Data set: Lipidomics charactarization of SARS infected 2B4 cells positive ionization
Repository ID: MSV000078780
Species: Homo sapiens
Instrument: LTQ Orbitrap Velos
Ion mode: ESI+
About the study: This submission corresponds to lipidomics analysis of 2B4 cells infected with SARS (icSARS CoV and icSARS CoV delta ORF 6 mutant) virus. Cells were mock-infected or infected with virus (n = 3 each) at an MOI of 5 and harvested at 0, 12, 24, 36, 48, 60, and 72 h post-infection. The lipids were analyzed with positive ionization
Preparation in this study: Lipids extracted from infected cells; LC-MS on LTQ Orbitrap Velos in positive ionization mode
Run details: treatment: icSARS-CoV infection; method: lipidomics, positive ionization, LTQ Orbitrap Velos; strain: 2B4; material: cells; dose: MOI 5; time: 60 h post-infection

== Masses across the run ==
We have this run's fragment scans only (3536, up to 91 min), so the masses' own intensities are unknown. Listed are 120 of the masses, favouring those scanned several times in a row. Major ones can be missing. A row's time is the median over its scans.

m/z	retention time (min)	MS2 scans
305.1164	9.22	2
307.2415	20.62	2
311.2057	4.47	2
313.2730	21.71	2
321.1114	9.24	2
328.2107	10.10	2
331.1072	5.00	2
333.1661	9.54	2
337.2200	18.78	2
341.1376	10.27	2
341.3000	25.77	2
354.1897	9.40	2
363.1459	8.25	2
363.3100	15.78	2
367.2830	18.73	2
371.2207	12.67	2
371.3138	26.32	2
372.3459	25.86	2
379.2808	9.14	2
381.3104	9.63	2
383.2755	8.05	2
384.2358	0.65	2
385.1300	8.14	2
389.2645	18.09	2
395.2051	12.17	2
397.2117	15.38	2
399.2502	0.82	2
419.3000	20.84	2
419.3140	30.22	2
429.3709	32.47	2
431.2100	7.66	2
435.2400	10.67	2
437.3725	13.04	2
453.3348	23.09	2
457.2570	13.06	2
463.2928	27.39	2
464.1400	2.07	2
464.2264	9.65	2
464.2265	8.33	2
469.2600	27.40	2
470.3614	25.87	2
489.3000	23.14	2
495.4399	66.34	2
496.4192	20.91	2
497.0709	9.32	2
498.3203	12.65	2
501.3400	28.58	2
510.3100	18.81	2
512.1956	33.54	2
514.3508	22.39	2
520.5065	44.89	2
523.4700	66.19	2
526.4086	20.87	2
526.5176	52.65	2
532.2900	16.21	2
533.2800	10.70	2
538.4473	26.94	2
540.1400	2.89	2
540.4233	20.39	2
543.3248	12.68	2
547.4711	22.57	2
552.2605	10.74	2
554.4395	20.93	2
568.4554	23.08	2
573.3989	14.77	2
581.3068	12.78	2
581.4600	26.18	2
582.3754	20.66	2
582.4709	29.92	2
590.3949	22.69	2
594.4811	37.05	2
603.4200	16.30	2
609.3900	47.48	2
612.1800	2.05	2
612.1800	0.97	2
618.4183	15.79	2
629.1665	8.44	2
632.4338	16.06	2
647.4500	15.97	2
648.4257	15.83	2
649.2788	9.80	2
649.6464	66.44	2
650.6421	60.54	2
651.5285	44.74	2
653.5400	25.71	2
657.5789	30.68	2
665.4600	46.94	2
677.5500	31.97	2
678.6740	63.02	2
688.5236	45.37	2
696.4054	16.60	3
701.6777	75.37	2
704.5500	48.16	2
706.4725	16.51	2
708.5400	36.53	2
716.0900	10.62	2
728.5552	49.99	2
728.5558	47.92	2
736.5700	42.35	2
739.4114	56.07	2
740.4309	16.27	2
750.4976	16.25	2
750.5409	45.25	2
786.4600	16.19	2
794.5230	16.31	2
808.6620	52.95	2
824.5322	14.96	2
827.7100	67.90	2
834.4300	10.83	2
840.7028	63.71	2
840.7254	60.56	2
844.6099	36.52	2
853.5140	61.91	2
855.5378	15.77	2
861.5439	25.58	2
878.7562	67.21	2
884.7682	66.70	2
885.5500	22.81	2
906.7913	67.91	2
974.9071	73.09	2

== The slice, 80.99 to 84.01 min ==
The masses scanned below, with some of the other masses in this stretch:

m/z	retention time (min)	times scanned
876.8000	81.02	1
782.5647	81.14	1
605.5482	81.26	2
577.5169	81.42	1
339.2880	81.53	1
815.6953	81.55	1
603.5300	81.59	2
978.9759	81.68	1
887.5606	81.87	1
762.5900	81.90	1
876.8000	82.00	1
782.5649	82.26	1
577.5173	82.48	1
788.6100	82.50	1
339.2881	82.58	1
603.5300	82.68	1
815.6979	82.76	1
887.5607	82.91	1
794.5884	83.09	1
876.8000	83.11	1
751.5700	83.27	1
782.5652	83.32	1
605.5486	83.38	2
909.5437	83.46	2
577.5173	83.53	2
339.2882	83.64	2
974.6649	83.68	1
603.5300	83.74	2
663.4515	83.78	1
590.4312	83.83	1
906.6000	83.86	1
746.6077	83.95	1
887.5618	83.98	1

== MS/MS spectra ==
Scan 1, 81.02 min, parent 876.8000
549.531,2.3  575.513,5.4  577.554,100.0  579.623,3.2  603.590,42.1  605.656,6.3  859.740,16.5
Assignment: Ion formula probably C55H106NO6+.
Peak assignments: 605.656 = C42H85O+ | 577.554 = C38H73O3+

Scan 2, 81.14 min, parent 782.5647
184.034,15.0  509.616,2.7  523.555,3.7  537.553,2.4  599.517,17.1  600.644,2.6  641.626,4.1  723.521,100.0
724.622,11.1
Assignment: Ion formula probably C44H81NO8P+. This scan alone may not settle the call. (p = 0.73).
Peak assignments: 723.521 = C41H74NO7P+•

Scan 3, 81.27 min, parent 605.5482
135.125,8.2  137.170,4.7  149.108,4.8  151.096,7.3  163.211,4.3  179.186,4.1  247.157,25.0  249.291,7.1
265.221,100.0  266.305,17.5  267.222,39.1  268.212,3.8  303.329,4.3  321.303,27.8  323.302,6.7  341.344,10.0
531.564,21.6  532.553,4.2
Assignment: Composition C39H73O4+; not identified further. This scan alone may not settle the call. Some main peaks are unassigned, so the spectrum may be mixed.

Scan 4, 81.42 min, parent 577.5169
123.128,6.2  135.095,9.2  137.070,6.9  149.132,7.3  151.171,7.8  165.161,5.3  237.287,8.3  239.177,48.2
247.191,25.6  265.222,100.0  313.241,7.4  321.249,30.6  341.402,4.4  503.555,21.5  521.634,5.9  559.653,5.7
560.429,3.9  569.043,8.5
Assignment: Ion formula probably C37H69O4+.

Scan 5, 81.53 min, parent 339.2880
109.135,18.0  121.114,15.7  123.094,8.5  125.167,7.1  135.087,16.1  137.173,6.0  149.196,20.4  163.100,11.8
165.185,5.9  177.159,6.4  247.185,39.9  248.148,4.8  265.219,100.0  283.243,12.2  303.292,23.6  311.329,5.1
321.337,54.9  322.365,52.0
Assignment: Composition C21H39O3+; not identified further. This scan alone may not settle the call. Some main peaks are unassigned, so the spectrum may be mixed.

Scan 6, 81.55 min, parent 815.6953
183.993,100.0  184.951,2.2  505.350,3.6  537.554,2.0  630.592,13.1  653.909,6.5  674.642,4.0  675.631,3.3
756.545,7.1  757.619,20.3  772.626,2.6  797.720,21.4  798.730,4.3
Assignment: Ion formula probably C47H96N2O6P+.

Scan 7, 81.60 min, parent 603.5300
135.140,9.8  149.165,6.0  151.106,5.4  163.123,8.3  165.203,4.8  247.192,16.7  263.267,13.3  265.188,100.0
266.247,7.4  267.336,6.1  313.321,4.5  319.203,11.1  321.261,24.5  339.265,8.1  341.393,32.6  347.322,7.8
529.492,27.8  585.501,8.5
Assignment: Composition C39H71O4+; not identified further. This scan alone may not settle the call. Some main peaks are unassigned, so the spectrum may be mixed.

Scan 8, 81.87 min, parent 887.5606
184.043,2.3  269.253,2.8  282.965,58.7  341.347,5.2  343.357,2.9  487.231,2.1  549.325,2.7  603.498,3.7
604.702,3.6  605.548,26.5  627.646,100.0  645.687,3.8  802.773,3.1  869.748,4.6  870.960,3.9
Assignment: Ion formula probably C47H84O13P+. This scan alone may not settle the call.

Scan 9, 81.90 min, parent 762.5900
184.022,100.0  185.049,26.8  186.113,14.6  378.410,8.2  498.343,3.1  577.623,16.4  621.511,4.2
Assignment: Ion formula probably C44H81N3O5P+. Another ion of the same compound would help confirm this. Some main peaks are unassigned, so the spectrum may be mixed.

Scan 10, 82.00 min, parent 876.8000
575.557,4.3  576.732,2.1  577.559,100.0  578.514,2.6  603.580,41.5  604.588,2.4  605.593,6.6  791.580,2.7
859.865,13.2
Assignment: Composition C55H106NO6+; not identified further. This scan alone may not settle the call.

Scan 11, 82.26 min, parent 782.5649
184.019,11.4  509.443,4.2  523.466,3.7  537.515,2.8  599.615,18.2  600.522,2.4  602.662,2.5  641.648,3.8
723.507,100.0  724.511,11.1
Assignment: Ion formula probably C44H81NO8P+. Some main peaks are unassigned, so the spectrum may be mixed.

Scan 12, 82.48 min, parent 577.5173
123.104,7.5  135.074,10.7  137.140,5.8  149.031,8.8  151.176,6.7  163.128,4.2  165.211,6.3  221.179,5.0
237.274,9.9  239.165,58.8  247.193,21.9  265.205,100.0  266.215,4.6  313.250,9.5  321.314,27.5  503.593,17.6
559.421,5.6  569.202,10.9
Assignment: Composition C37H69O4+; not identified further. This scan alone may not settle the call.

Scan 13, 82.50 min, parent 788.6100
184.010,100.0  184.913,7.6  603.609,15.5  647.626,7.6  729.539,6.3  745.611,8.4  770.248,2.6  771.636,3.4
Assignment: Ion formula probably C44H87NO8P+. This scan alone may not settle the call.

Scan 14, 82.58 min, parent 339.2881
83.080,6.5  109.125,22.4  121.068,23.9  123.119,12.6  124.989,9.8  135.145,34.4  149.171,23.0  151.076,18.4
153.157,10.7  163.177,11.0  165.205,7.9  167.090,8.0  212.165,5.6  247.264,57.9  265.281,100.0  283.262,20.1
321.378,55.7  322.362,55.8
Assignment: Composition C21H39O3+; not identified further. This scan alone may not settle the call. Some main peaks are unassigned, so the spectrum may be mixed.

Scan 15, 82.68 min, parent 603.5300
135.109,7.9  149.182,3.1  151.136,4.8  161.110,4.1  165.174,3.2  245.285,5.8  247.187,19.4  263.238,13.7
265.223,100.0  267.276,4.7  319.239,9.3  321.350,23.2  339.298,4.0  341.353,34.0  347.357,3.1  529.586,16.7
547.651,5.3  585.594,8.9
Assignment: Ion formula probably C39H71O4+. This scan alone may not settle the call. Some main peaks are unassigned, so the spectrum may be mixed.

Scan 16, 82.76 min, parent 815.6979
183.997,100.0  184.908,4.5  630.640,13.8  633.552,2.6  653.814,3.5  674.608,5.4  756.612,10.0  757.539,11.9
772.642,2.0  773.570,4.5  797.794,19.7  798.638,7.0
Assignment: Ion formula probably C47H96N2O6P+. This scan alone may not settle the call. Some main peaks are unassigned, so the spectrum may be mixed.

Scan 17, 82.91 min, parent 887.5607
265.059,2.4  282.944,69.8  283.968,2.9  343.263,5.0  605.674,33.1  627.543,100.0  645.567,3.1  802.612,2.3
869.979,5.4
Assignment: Ion C47H84O13P+, likely [M+H]+ of C47H83O13P; structure open.

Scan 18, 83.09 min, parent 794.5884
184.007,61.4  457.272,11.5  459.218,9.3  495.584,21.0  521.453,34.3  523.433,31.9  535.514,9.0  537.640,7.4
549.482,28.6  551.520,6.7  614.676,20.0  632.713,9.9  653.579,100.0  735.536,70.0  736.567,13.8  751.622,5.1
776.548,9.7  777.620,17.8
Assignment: Ion formula probably C42H85NO10P+.

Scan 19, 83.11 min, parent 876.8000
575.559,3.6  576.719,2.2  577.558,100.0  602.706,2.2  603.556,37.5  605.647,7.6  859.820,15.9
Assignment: Ion formula probably C55H106NO6+. This scan alone may not settle the call.

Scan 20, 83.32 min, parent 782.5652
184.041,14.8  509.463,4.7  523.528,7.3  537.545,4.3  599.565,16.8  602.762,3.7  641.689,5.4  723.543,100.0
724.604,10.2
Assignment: Ion formula probably C44H81NO8P+. This scan alone may not settle the call. Some main peaks are unassigned, so the spectrum may be mixed.

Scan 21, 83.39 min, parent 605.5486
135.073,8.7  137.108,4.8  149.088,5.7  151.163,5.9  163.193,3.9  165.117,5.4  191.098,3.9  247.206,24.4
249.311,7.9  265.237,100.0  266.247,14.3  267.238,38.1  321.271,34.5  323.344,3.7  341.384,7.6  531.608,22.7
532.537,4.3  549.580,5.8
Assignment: Composition C39H73O4+; not identified further. This scan alone may not settle the call.

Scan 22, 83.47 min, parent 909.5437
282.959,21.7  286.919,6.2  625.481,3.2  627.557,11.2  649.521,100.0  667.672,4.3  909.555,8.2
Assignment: A weak lead: PI 38:4, C47H83O13P, [M+Na]+. Another ion of the same compound would help confirm this. (p = 0.67)

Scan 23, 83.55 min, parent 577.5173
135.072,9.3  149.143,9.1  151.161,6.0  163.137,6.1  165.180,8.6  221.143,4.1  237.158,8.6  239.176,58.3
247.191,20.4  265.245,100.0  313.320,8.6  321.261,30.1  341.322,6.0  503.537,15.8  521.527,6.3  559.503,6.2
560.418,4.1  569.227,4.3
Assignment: Composition C37H69O4+; not identified further. This scan alone may not settle the call.

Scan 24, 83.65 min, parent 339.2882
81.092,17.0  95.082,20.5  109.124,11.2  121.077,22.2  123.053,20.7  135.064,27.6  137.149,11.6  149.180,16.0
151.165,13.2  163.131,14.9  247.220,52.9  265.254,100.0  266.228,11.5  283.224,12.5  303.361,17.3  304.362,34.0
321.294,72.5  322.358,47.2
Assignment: Composition C21H39O3+; not identified further. This scan alone may not settle the call. Some main peaks are unassigned, so the spectrum may be mixed.

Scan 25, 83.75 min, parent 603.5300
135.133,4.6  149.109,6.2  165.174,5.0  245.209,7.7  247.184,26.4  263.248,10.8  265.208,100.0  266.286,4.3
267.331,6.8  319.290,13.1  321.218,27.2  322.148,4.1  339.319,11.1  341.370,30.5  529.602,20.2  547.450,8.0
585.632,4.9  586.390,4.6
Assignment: Ion formula probably C39H71O4+. This scan alone may not settle the call. Some main peaks are unassigned, so the spectrum may be mixed.

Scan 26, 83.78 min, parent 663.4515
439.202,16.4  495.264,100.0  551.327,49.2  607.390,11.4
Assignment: [M+H]+ of C42H63O4P; probably Tris(2,4-di-tert-butylphenyl)phosphate, CC(C)(C)c1ccc(OP(=O)(Oc2ccc(C(C)(C)C)cc2C(C)(C)C)Oc2ccc(C(C)(C)C)cc2C(C)(C)C)c(C(C)(C)C)c1 or a near isomer. (p = 0.75).
Chance of each structure for C42H63O4P [M+H]+: Tris(2,4-di-tert-butylphenyl)phosphate, CC(C)(C)c1ccc(OP(=O)(Oc2ccc(C(C)(C)C)cc2C(C)(C)C)Oc2ccc(C(C)(C)C)cc2C(C)(C)C)c(C(C)(C)C)c1: 43% | tris(3,5-ditert-butylphenyl) phosphate, CC(C)(C)c1cc(OP(=O)(Oc2cc(C(C)(C)C)cc(C(C)(C)C)c2)Oc2cc(C(C)(C)C)cc(C(C)(C)C)c2)cc(C(C)(C)C)c1: 4% | not listed: 53%
Peak assignments: 607.390 = C38H56O4P+ | 551.327 = C34H48O4P+ | 495.264 = C30H40O4P+ | 439.202 = C26H32O4P+

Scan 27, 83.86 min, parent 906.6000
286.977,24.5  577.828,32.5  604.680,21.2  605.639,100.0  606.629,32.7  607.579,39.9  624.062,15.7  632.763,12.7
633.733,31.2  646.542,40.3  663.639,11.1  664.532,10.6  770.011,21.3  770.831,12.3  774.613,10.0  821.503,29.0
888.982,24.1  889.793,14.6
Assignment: Ion formula probably C47H89NO13P+. Another ion of the same compound would help confirm this.

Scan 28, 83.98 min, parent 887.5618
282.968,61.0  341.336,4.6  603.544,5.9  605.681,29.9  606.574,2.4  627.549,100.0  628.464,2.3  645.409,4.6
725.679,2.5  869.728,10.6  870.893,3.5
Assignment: Ion formula probably C52H80NaO10+. (p = 0.69).
Peak assignments: 645.409 = C39H58NaO6+ | 603.544 = C41H72NaO+

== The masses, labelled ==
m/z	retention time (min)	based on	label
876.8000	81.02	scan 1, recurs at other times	tentatively C55H106NO6+ (perhaps background, or a peak's tail)
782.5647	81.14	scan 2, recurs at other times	tentatively C44H81NO8P+ (perhaps background, or a peak's tail)
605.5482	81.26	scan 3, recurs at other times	probably C39H73O4+ (the spectrum may be mixed) (perhaps background, or a peak's tail)
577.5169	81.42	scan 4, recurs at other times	tentatively C37H69O4+ (perhaps background, or a peak's tail)
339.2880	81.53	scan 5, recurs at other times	probably C21H39O3+ (the spectrum may be mixed) (perhaps background, or a peak's tail)
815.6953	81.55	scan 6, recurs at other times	tentatively C47H96N2O6P+ (perhaps background, or a peak's tail)
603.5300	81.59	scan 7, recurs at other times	probably C39H71O4+ (the spectrum may be mixed) (perhaps background, or a peak's tail)
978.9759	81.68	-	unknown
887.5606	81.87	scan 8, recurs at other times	tentatively C47H84O13P+ (perhaps background, or a peak's tail)
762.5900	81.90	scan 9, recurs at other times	tentatively C44H81N3O5P+ (the spectrum may be mixed) (perhaps background, or a peak's tail)
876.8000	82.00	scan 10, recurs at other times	probably C55H106NO6+ (perhaps background, or a peak's tail)
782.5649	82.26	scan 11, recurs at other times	tentatively C44H81NO8P+ (the spectrum may be mixed) (perhaps background, or a peak's tail)
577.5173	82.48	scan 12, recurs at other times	probably C37H69O4+ (perhaps background, or a peak's tail)
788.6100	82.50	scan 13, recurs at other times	tentatively C44H87NO8P+ (perhaps background, or a peak's tail)
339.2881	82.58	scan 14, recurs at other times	probably C21H39O3+ (the spectrum may be mixed) (perhaps background, or a peak's tail)
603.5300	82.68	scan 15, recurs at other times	tentatively C39H71O4+ (the spectrum may be mixed) (perhaps background, or a peak's tail)
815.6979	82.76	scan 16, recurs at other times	tentatively C47H96N2O6P+ (the spectrum may be mixed) (perhaps background, or a peak's tail)
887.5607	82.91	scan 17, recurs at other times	probably C47H83O13P [M+H]+ (perhaps background, or a peak's tail)
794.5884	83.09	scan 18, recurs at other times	tentatively C42H85NO10P+ (perhaps background, or a peak's tail)
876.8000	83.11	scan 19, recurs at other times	tentatively C55H106NO6+ (perhaps background, or a peak's tail)
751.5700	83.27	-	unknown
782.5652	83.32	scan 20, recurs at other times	tentatively C44H81NO8P+ (the spectrum may be mixed) (perhaps background, or a peak's tail)
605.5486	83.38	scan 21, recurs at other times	probably C39H73O4+ (perhaps background, or a peak's tail)
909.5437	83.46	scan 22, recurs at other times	tentatively PI 38:4, C47H83O13P [M+Na]+ (perhaps background, or a peak's tail)
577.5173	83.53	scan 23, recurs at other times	probably C37H69O4+ (perhaps background, or a peak's tail)
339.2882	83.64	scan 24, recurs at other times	probably C21H39O3+ (the spectrum may be mixed) (perhaps background, or a peak's tail)
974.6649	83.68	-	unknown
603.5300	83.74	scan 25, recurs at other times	tentatively C39H71O4+ (the spectrum may be mixed) (perhaps background, or a peak's tail)
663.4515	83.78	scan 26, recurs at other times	likely Tris(2,4-di-tert-butylphenyl)phosphate or an isomer, C42H63O4P [M+H]+, usually a lab contaminant (perhaps background, or a peak's tail)
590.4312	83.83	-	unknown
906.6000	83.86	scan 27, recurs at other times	tentatively C47H89NO13P+ (perhaps background, or a peak's tail)
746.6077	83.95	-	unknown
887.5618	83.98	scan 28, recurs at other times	tentatively C52H80NaO10+ (perhaps background, or a peak's tail)